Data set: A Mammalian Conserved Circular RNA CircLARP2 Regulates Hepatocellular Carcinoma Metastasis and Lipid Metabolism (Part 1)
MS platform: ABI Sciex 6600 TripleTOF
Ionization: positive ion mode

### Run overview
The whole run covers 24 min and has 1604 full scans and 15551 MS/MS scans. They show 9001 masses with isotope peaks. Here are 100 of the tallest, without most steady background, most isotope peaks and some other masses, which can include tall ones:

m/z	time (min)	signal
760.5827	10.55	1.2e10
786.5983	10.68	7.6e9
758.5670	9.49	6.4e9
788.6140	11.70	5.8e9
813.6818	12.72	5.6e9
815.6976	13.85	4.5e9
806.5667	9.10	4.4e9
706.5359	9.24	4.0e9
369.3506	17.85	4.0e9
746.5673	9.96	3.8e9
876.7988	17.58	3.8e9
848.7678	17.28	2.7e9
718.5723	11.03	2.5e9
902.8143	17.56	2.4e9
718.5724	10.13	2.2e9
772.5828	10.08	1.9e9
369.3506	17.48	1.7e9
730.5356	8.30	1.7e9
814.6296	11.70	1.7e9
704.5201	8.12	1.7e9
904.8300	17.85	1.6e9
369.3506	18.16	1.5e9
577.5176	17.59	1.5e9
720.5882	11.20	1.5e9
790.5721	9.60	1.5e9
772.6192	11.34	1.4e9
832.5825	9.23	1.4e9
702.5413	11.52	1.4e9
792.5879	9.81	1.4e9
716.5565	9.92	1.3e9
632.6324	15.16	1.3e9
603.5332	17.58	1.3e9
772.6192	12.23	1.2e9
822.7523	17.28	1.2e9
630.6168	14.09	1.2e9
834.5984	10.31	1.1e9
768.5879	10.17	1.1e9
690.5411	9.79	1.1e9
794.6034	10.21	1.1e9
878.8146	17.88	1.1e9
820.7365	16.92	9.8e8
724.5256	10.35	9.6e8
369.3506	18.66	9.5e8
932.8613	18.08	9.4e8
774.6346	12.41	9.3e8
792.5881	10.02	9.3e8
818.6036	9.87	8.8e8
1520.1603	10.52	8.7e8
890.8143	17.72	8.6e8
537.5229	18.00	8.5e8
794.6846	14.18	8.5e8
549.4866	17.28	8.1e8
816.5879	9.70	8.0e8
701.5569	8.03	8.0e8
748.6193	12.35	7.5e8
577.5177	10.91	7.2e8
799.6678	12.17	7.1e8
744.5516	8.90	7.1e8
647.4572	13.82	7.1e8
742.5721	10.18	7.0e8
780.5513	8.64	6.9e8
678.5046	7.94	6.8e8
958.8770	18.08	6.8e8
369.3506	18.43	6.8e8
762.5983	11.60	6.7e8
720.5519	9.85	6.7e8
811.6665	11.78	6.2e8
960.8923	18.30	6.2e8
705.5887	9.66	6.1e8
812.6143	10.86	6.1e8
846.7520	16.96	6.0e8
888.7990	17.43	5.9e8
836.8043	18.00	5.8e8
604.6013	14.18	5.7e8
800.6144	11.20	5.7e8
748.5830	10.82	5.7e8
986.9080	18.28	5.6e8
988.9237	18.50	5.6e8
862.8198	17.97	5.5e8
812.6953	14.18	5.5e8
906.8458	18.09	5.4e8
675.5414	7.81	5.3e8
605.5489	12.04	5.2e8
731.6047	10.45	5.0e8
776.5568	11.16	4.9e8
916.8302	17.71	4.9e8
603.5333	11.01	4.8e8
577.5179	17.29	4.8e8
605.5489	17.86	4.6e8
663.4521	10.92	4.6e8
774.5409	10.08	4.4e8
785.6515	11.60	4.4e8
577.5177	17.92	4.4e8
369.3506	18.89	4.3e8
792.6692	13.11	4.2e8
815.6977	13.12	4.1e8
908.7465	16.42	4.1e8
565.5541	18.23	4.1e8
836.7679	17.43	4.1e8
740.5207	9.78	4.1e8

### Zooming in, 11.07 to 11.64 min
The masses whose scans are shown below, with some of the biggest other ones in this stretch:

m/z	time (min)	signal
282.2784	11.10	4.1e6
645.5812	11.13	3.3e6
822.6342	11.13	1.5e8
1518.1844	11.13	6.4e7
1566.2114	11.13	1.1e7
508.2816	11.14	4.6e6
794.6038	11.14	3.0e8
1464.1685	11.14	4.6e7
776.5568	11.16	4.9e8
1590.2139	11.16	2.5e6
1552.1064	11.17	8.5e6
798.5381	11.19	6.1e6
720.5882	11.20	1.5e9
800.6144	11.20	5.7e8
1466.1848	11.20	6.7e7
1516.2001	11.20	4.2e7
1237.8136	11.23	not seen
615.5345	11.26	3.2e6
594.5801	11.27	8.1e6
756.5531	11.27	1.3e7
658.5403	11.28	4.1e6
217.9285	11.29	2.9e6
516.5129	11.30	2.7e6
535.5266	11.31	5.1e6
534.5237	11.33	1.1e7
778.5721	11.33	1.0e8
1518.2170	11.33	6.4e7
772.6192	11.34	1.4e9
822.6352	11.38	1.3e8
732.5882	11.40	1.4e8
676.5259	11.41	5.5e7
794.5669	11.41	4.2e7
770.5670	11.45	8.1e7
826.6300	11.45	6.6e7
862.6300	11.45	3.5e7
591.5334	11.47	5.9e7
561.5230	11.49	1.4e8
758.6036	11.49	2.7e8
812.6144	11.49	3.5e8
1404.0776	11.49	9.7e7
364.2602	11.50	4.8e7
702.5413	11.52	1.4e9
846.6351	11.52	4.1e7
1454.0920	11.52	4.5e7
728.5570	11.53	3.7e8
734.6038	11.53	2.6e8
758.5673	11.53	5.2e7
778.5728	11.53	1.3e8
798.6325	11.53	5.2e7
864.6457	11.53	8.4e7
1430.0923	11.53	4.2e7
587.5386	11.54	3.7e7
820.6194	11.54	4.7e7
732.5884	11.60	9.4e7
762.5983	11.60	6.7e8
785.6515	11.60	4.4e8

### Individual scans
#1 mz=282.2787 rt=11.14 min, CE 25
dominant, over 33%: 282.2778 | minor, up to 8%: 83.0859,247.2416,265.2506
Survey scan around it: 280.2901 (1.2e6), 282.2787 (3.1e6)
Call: Composition C18H36NO+; not identified further. Possibly formed in the source.
Assigned peaks: 282.2778 C18H36NO+ (precursor); 247.2416 C18H31+ loss of H2O + NH3; 83.0859 C6H11+ loss of C12H25NO

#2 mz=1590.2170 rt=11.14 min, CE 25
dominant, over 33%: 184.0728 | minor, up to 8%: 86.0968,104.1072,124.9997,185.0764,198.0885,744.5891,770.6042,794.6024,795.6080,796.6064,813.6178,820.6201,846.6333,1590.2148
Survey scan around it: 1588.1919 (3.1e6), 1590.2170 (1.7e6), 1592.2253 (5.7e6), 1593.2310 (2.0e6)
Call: Best ion formula, uncertain: C90H172N2NaO14P2+.
Assigned peaks: 1590.2148 C90H172N2NaO14P2+ (precursor); 86.0968 C5H12N+

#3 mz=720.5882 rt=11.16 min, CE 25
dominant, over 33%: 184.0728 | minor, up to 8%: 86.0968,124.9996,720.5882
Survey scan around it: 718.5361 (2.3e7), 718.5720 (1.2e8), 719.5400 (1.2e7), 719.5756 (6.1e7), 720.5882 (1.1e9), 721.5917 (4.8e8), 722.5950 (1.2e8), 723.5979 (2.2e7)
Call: Composition C40H83NO7P+; not identified further. Class: Glycerophospholipids.
Assigned peaks: 720.5882 C40H83NO7P+ (precursor); 184.0728 C5H15NO4P+

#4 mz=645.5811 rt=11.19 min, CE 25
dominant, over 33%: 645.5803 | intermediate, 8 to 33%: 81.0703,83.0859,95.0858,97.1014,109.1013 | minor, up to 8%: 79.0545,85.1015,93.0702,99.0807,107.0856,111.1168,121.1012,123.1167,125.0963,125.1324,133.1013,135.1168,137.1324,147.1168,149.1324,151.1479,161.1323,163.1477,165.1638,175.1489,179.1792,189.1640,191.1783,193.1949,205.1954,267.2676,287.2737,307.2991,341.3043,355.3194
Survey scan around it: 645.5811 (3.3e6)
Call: Best ion formula, uncertain: C42H77O4+.
Assigned peaks: 645.5803 C42H77O4+ (precursor); 341.3043 C21H41O3+; 287.2737 C21H35+; 267.2676 C18H35O+; 205.1954 C15H25+; 193.1949 C14H25+; 189.1640 C14H21+; 175.1489 C13H19+; 165.1638 C12H21+; 161.1323 C12H17+; 151.1479 C11H19+; 149.1324 C11H17+; 147.1168 C11H15+; 137.1324 C10H17+; 135.1168 C10H15+; 133.1013 C10H13+; 125.1324 C9H17+; 125.0963 C8H13O+; 123.1167 C9H15+; 121.1012 C9H13+; 111.1168 C8H15+; 109.1013 C8H13+; 107.0856 C8H11+; 99.0807 C6H11O+; 97.1014 C7H13+; 95.0858 C7H11+; 93.0702 C7H9+; 85.1015 C6H13+; 83.0859 C6H11+; 81.0703 C6H9+; 79.0545 C6H7+

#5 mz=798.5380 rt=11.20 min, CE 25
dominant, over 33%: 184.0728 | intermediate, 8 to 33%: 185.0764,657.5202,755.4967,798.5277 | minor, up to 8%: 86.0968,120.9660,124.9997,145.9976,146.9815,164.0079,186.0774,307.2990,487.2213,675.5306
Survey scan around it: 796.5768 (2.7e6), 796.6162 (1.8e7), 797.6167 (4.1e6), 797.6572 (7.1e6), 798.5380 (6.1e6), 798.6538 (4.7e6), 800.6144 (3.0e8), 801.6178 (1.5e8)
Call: Best ion formula, uncertain: C42H82KNO8P+. Class: Glycerophospholipids. This ion alone may not settle the call.

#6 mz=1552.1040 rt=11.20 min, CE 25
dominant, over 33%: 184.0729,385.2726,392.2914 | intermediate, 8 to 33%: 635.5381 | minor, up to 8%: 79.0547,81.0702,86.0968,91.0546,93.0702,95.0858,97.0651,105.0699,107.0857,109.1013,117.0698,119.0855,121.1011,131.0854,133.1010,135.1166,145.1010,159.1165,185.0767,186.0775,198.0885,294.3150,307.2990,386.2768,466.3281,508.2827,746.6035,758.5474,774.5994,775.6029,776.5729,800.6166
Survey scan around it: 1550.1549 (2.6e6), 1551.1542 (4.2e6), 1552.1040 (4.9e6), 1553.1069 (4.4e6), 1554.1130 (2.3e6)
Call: Tentatively the lipid PE O-40:7 (C45H78NO7P, [2M+H]+). This ion alone may not settle the call.
Assigned peaks: 392.2914 C24H40O4+•; 385.2726 C18H42O6P+; 307.2990 C21H39O+; 294.3150 C20H40N+; 184.0729 C5H15NO4P+

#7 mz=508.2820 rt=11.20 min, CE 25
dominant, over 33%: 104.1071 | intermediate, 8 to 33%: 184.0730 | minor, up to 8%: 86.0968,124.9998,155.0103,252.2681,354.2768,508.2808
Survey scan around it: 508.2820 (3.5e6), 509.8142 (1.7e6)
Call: Small ions: 104.1071 C5H14NO+. Candidate ion formulas, none certain: C27H43NO6P+, score 0.16.

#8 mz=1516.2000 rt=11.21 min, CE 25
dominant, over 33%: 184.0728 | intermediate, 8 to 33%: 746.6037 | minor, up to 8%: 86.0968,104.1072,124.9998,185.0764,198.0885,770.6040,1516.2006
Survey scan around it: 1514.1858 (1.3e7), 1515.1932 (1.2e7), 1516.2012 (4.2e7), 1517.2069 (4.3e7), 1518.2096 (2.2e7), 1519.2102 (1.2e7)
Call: Best ion formula, uncertain: C86H169N2O14P2+.
Assigned peaks: 1516.2006 C86H169N2O14P2+ (precursor); 184.0728 C5H15NO4P+

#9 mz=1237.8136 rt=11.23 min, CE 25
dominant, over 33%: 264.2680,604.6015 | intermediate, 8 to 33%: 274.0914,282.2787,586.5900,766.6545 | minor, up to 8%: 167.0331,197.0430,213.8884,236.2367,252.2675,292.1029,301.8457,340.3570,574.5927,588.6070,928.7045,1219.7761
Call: C63H117N2O21+; most likely C63H116N2O21 as [M+H]+. No structure assigned. Class: Sphingolipids.
Candidates for C63H116N2O21 [M+H]+, with the chance of each: GM3 d18:1/22:0, CCCCCCCCCCCCCC=CC(O)C(COC1OC(CO)C(OC2OC(CO)C(O)C(OC3(C(=O)O)CC(O)C(NC(C)=O)C(C(O)C(O)CO)O3)C2O)C(O)C1O)NC(=O)CCCCCCCCCCCCCCCCCCCCC 0.45; other 0.55
Assigned peaks: 766.6545 C46H88NO7+; 292.1029 C11H18NO8+; 282.2787 C18H36NO+; 274.0914 C11H16NO7+; 264.2680 C18H34N+; 236.2367 C16H30N+

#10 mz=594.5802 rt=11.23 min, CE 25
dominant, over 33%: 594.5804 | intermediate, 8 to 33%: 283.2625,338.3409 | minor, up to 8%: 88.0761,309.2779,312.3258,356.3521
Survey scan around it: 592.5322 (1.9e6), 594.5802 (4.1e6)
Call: Composition C38H76NO3+; not identified further.
Assigned peaks: 594.5804 C38H76NO3+ (precursor); 356.3521 C22H46NO2+; 338.3409 C22H44NO+; 312.3258 C20H42NO+; 283.2625 C18H35O2+; 88.0761 C4H10NO+

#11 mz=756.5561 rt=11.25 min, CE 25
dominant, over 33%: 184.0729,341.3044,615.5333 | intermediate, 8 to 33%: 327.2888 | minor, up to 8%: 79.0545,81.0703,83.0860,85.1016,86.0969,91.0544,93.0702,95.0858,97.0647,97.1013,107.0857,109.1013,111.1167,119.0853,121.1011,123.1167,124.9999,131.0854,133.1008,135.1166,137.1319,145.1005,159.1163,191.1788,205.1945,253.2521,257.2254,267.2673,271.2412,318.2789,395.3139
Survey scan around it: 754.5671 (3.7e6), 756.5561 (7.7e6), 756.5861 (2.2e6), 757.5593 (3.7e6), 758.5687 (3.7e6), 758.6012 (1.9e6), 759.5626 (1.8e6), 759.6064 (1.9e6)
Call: Small ions: 95.0858 C7H11+, 81.0703 C6H9+. Candidate ion formulas, none certain: C49H74NO5+, score 0.15.

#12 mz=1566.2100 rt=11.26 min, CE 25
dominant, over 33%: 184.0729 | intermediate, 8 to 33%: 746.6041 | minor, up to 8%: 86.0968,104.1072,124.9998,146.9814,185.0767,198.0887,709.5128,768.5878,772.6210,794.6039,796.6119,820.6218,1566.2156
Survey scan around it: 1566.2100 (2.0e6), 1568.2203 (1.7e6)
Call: [2M+Na]+ of PC O-36:2, C44H86NO7P. This ion alone may not settle the call.
Assigned peaks: 1566.2156 C88H172N2NaO14P2+ (precursor); 86.0968 C5H12N+

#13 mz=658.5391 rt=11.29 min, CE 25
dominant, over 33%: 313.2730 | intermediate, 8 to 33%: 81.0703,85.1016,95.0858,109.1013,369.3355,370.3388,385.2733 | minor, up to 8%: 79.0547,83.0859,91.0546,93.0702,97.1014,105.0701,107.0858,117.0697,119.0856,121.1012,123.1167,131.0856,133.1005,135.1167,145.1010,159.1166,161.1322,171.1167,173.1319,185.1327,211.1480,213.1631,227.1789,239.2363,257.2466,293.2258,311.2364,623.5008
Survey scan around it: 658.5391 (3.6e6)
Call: DG 16:0_22:6, C41H68O5, [M+NH4]+; diacylglycerol by its class-specific fragments. Double-bond positions are not determined.
Assigned peaks: 385.2733 C25H37O3+; 369.3355 C23H45O3+; 313.2730 C19H37O3+; 311.2364 C22H31O+; 293.2258 C22H29+; 133.1005 C10H13+; 131.0856 C10H11+; 123.1167 C9H15+; 121.1012 C9H13+; 119.0856 C9H11+; 109.1013 C8H13+; 107.0858 C8H11+; 97.1014 C7H13+; 95.0858 C7H11+; 93.0702 C7H9+; 91.0546 C7H7+; 85.1016 C6H13+; 83.0859 C6H11+; 81.0703 C6H9+; 79.0547 C6H7+

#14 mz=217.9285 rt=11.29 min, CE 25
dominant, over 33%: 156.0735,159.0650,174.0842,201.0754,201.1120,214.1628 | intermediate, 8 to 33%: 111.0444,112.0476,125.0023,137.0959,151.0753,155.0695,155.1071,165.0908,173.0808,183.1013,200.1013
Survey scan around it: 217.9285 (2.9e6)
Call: Not annotated.

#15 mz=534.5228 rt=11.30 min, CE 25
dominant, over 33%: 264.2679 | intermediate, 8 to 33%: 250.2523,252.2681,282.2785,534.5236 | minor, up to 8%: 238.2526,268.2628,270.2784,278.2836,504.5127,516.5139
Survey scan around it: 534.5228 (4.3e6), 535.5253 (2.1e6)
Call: Lipid: Cer 18:1;O2/17:0 (C35H69NO3, [M+H-H2O]+).
Assigned peaks: 534.5236 C35H68NO2+ (precursor); 516.5139 C35H66NO+ loss of H2O; 282.2785 C18H36NO+; 278.2836 C19H36N+; 264.2679 C18H34N+; 252.2681 C17H34N+; 250.2523 C17H32N+

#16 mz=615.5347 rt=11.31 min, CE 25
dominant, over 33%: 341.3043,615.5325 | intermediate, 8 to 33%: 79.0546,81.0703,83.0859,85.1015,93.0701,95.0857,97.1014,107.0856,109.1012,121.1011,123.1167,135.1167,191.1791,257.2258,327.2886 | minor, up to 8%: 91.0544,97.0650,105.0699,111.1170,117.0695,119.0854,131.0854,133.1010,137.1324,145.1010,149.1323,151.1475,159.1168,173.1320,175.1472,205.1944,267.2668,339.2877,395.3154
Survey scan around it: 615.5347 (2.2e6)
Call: Best ion formula, uncertain: C40H71O4+. Class: Glycerolipids.
Assigned peaks: 615.5325 C40H71O4+ (precursor); 395.3154 C24H43O4+; 341.3043 C21H41O3+; 327.2886 C20H39O3+; 257.2258 C19H29+; 191.1791 C14H23+; 159.1168 C12H15+; 137.1324 C10H17+; 135.1167 C10H15+; 133.1010 C10H13+; 131.0854 C10H11+; 123.1167 C9H15+; 121.1011 C9H13+; 119.0854 C9H11+; 111.1170 C8H15+; 109.1012 C8H13+; 107.0856 C8H11+; 105.0699 C8H9+; 97.1014 C7H13+; 97.0650 C6H9O+; 95.0857 C7H11+; 93.0701 C7H9+; 91.0544 C7H7+; 85.1015 C6H13+; 83.0859 C6H11+; 81.0703 C6H9+; 79.0546 C6H7+

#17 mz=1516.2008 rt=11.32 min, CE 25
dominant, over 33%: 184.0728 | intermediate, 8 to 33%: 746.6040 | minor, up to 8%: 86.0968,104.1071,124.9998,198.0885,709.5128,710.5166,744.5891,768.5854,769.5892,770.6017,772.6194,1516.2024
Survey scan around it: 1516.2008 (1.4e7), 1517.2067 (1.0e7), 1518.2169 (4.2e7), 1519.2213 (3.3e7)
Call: Best ion formula, uncertain: C86H169N2O14P2+.
Assigned peaks: 1516.2024 C86H169N2O14P2+ (precursor); 184.0728 C5H15NO4P+; 86.0968 C5H12N+

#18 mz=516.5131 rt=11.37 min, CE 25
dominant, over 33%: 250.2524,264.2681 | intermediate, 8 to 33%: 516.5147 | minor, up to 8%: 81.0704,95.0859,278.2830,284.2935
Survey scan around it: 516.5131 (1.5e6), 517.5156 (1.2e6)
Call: Comes out with scan 15, and the two masses fit one molecule, C35H69NO3, as [M+H-H2O]+ there and [M+H-2H2O]+ here. So this ion is probably C35H66NO+.
Assigned peaks: 516.5147 C35H66NO+ (precursor); 264.2681 C18H34N+; 250.2524 C17H32N+

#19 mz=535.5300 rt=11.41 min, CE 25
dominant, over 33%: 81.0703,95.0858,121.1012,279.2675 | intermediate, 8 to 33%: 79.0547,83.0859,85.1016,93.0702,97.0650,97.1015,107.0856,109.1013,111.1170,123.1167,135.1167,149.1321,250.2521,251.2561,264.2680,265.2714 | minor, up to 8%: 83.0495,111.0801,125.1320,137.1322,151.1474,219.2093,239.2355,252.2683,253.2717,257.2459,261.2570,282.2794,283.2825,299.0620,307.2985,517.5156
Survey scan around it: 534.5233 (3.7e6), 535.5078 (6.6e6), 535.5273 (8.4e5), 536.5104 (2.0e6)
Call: Small ions: 149.1321 C11H17+, 137.1322 C10H17+, 135.1167 C10H15+, 123.1167 C9H15+, 121.1012 C9H13+, 111.1170 C8H15+, 109.1013 C8H13+, 107.0856 C8H11+, 97.1015 C7H13+, 97.0650 C6H9O+, 95.0858 C7H11+, 93.0702 C7H9+, 85.1016 C6H13+, 83.0859 C6H11+, 81.0703 C6H9+, 79.0547 C6H7+. Candidate ion formulas, none certain: C33H67N4O+, score 0.16. The spectrum may be mixed.

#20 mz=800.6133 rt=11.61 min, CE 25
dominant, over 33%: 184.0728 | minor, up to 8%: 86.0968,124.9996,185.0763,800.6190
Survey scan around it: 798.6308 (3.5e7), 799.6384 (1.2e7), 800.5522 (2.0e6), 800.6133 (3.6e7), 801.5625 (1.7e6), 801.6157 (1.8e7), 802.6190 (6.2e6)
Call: C45H87NO8P+; most likely C45H86NO8P as [M+H]+. No structure assigned. Class: Glycerophospholipids.
Assigned peaks: 800.6190 C45H87NO8P+ (precursor); 184.0728 C5H15NO4P+

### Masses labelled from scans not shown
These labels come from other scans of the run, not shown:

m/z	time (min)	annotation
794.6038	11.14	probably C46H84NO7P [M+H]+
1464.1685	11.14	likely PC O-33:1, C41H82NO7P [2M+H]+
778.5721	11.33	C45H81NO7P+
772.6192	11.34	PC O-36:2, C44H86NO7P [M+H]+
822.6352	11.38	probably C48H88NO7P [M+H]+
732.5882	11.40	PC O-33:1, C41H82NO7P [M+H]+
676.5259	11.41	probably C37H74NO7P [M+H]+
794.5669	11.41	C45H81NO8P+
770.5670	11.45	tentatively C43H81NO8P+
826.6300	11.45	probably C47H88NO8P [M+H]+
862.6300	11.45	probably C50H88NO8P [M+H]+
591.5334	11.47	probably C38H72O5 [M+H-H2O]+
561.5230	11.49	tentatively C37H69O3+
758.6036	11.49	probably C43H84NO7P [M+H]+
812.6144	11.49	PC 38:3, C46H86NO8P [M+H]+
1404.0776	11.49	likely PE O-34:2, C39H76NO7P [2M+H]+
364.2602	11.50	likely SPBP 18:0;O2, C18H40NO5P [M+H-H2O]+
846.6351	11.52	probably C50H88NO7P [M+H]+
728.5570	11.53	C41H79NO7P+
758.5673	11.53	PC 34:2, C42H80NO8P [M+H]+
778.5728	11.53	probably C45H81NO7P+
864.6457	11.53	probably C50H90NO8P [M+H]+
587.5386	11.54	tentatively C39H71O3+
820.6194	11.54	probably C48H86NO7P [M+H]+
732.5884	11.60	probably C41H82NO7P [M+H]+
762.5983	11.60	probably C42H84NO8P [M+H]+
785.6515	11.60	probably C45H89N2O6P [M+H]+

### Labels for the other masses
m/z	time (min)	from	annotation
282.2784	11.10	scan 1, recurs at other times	C18H36NO+ (perhaps background, or a peak's tail)
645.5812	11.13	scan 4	tentatively C42H77O4+
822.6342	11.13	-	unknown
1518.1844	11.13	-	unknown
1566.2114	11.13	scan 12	likely PC O-36:2, C44H86NO7P [2M+Na]+
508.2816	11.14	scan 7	unknown
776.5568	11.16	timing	probably [M+H]+ of the molecule that gives 1552.1064 (tentatively PE O-40:7)
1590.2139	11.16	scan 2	tentatively C90H172N2NaO14P2+
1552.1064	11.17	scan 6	tentatively PE O-40:7, C45H78NO7P [2M+H]+
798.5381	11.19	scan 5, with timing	tentatively C42H82KNO8P+, though it may just be [M+Na]+ of the molecule that gives 1552.1064 (tentatively PE O-40:7)
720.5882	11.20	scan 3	C40H83NO7P+
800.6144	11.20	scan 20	probably C45H86NO8P [M+H]+
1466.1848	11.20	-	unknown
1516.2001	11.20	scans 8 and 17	tentatively C86H169N2O14P2+
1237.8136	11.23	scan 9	probably C63H116N2O21 [M+H]+ (not in the survey scan, so doubtful)
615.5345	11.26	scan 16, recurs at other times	tentatively C40H71O4+ (perhaps background, or a peak's tail)
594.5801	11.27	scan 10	C38H76NO3+
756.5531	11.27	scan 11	unknown
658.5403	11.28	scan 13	DG 16:0_22:6, C41H68O5 [M+NH4]+
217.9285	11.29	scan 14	unknown
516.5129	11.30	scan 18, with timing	probably [M+H-2H2O]+ of the molecule that gives 534.5237 (Cer 18:1;O2/17:0)
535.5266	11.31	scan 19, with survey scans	probably an isotope peak of 534.5237
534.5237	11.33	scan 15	Cer 18:1;O2/17:0, C35H69NO3 [M+H-H2O]+
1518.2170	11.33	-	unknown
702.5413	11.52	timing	probably [M+H]+ of the molecule that gives 1404.0776 (likely PE O-34:2)
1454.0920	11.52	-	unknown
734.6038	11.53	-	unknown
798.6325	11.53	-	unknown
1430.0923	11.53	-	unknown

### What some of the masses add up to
- At 11.17 min, 2 masses probably come from one molecule, tentatively PE O-40:7 (C45H78NO7P): 1552.1064 [2M+H]+ and 776.5568 [M+H]+.
- At 11.33 min, 2 masses probably come from one molecule, Cer 18:1;O2/17:0 (C35H69NO3): 534.5237 [M+H-H2O]+ and 516.5129 [M+H-2H2O]+.
- At 11.49 min, 2 masses probably come from one molecule, likely PE O-34:2 (C39H76NO7P): 1404.0776 [2M+H]+ and 702.5413 [M+H]+.